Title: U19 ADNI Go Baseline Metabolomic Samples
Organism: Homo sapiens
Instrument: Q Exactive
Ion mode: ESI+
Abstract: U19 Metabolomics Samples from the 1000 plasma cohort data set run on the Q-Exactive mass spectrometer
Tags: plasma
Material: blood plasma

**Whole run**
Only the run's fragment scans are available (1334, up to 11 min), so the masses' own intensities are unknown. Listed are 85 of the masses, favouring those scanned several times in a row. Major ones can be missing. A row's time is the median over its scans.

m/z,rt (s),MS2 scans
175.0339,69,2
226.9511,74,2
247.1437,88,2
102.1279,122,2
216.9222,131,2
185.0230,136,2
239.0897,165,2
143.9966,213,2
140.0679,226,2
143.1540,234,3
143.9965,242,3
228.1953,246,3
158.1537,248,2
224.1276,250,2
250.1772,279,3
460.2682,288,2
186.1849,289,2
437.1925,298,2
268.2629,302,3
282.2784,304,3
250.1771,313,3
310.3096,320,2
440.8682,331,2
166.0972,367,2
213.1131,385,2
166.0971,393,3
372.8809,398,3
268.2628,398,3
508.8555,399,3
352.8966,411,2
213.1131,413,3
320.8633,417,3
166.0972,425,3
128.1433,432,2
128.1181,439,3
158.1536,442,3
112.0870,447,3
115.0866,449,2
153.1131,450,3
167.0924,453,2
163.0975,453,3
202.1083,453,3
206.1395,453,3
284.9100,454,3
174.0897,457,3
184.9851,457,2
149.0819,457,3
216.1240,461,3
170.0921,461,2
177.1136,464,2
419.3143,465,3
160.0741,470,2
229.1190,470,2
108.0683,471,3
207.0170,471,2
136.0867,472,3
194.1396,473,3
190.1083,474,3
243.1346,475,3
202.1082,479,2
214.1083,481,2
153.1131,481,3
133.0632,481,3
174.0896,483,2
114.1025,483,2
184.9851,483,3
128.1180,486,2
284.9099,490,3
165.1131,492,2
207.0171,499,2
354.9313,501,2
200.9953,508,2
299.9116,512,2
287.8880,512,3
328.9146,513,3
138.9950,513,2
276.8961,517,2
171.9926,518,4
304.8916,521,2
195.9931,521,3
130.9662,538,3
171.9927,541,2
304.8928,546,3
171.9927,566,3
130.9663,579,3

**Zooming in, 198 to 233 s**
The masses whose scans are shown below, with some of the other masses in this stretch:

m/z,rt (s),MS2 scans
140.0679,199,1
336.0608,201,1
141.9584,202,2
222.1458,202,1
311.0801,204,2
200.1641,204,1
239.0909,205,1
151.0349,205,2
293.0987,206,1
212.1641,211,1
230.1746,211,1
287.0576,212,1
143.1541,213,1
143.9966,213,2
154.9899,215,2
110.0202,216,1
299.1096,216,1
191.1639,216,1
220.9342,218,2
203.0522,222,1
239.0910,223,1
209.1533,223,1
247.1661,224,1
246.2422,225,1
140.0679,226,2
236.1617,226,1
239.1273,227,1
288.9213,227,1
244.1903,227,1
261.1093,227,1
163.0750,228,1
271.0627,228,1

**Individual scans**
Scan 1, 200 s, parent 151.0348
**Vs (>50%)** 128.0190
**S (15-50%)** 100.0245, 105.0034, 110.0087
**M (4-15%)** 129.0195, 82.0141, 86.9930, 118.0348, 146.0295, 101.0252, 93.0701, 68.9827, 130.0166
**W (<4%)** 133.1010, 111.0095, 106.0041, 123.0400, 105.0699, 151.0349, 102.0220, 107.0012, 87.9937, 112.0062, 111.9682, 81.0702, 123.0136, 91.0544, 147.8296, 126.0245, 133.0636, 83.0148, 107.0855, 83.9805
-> Likely magnesium adduct ion: MgC5H7N2O2+.

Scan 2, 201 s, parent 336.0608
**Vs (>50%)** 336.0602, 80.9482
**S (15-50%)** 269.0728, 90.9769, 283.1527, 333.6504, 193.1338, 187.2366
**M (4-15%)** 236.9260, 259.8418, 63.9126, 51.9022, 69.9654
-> Reads as inorganic or metal-containing ion.

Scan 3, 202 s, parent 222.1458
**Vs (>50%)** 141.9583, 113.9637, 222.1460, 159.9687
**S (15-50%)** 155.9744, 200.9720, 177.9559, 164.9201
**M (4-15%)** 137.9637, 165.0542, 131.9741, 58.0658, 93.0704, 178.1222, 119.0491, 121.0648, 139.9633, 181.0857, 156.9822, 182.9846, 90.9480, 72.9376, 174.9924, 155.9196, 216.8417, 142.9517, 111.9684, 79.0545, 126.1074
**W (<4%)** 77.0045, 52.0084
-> Composition C11H21NNaO2+; not identified further. This ion alone may not settle the call. Much of the strong signal is not assigned to this ion.

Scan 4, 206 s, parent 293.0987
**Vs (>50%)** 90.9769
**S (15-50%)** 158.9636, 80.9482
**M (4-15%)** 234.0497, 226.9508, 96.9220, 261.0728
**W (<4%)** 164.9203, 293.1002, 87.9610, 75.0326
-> Reads as inorganic or metal-containing ion.

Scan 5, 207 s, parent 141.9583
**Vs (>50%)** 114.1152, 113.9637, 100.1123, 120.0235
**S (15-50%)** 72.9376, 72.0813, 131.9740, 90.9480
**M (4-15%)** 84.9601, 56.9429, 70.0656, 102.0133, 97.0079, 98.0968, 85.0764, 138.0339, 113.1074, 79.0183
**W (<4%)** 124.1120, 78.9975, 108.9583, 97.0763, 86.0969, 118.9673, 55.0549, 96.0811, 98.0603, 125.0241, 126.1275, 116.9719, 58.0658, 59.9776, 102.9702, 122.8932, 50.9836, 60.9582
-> Reads as inorganic or metal-containing ion.

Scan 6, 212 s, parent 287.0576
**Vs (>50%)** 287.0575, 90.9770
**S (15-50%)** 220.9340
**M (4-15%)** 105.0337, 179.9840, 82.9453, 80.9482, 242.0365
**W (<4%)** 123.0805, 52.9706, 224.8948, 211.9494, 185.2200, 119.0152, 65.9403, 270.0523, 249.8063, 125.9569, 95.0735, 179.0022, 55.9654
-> Reads as inorganic or metal-containing ion.

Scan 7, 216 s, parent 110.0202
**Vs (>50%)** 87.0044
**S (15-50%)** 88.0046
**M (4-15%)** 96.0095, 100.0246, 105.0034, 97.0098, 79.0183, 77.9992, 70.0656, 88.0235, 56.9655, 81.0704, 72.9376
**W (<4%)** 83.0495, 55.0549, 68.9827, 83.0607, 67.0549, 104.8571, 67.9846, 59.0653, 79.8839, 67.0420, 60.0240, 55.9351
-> Reads as inorganic or metal-containing ion.

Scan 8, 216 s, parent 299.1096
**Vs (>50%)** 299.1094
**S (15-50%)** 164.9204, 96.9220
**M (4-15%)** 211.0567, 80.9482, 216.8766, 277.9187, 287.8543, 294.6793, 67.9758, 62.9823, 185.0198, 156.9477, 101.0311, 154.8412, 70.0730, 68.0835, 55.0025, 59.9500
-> Composition C12H20NaO7+; not identified further. This ion alone may not settle the call.

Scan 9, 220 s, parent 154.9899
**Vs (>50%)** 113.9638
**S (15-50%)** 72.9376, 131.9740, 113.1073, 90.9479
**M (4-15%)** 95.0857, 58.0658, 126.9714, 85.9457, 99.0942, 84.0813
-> Reads as inorganic or metal-containing ion.

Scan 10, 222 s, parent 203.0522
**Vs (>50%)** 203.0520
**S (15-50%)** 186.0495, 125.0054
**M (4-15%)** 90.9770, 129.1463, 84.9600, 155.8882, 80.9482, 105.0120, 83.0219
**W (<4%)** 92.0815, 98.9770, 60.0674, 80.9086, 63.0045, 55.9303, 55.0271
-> [M+H]+ of C12H10OS, probably Diphenylsulfoxide, [O-][S+](c1ccccc1)c1ccccc1.

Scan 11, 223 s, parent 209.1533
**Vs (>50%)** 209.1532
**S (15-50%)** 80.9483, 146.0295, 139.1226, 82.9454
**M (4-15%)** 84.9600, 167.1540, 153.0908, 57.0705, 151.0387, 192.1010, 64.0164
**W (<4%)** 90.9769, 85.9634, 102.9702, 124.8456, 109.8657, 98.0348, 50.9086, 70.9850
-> Composition C13H21O2+; not identified further. This scan alone may not settle the call. Much of the strong signal is not assigned to this ion.

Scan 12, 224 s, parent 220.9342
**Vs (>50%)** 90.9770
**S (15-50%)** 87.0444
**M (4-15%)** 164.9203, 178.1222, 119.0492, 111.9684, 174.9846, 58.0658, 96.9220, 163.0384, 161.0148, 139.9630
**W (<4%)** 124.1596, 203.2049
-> Reads as inorganic or metal-containing ion.

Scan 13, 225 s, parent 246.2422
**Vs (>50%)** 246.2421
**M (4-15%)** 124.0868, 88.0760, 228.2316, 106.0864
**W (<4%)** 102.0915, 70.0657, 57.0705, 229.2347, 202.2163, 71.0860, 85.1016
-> Composition C14H32NO2+; not identified further. Class: Fatty Acyls.
Peak assignments:
  246.2421: C14H32NO2+ precursor
  228.2316: C14H30NO+ loss of H2O
  202.2163: C12H28NO+ loss of C2H4O
  85.1016: C6H13+
  71.0860: C5H11+
  57.0705: C4H9+

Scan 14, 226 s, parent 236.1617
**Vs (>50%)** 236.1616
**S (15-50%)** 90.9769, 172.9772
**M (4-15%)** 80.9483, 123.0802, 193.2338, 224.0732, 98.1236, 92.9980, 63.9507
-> Reads as inorganic or metal-containing ion. This scan alone may not settle the call.

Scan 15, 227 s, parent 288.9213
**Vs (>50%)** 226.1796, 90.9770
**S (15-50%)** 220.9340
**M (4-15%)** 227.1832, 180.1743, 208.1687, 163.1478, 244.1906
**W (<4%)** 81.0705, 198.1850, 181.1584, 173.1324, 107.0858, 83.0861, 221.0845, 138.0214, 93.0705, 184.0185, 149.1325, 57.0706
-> Reads as inorganic or metal-containing ion. This scan alone may not settle the call.

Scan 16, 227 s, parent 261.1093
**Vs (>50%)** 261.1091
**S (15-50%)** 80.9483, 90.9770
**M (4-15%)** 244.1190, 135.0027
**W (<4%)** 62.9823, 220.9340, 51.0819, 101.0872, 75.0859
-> Composition C13H18NaO4+; not identified further. This ion alone may not settle the call.

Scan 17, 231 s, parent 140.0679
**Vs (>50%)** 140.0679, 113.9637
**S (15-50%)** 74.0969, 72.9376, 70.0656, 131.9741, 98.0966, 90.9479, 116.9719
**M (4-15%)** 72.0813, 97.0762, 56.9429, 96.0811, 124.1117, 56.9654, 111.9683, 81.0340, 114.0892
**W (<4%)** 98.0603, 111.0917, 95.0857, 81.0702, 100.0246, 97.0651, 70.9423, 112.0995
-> Not annotated.

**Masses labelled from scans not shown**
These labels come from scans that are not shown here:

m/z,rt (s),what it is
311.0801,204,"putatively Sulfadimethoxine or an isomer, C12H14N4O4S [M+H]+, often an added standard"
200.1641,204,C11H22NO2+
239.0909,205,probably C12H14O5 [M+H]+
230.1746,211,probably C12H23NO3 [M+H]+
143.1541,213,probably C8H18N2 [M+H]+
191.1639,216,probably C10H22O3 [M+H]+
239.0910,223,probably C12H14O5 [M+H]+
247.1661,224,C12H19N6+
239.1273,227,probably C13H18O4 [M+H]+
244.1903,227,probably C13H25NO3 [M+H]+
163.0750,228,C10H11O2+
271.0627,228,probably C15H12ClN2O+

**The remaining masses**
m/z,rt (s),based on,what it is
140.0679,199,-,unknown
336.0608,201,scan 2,probably an inorganic or metal-containing ion
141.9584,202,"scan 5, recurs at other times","probably an inorganic or metal-containing ion (perhaps background, or a peak's tail)"
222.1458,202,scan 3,probably C11H21NNaO2+ (the spectrum may be mixed)
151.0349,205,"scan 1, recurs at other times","probably a magnesium adduct ion (perhaps background, or a peak's tail)"
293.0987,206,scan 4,probably an inorganic or metal-containing ion
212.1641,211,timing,probably [M+H-H2O]+ of the molecule that gives 230.1746 (C12H23NO3)
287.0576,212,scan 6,probably an inorganic or metal-containing ion
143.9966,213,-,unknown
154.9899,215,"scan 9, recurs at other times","probably an inorganic or metal-containing ion (perhaps background, or a peak's tail)"
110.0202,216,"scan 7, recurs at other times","probably an inorganic or metal-containing ion (perhaps background, or a peak's tail)"
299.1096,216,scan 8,probably C12H20NaO7+
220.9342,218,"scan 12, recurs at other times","probably an inorganic or metal-containing ion (perhaps background, or a peak's tail)"
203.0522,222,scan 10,"likely Diphenylsulfoxide, C12H10OS [M+H]+, usually a lab contaminant"
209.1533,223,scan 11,probably C13H21O2+ (the spectrum may be mixed)
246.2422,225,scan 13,C14H32NO2+
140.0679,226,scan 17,unknown
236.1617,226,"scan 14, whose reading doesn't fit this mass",unknown
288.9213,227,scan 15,probably an inorganic or metal-containing ion
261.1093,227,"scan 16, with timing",probably [M+Na]+ of the molecule that gives 239.1273 (C13H18O4)

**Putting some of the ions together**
- At 211 s, 2 masses probably come from one molecule, C12H23NO3: 230.1746 [M+H]+ and 212.1641 [M+H-H2O]+.
- At 227 s, 2 masses probably come from one molecule, C13H18O4: 239.1273 [M+H]+ and 261.1093 [M+Na]+.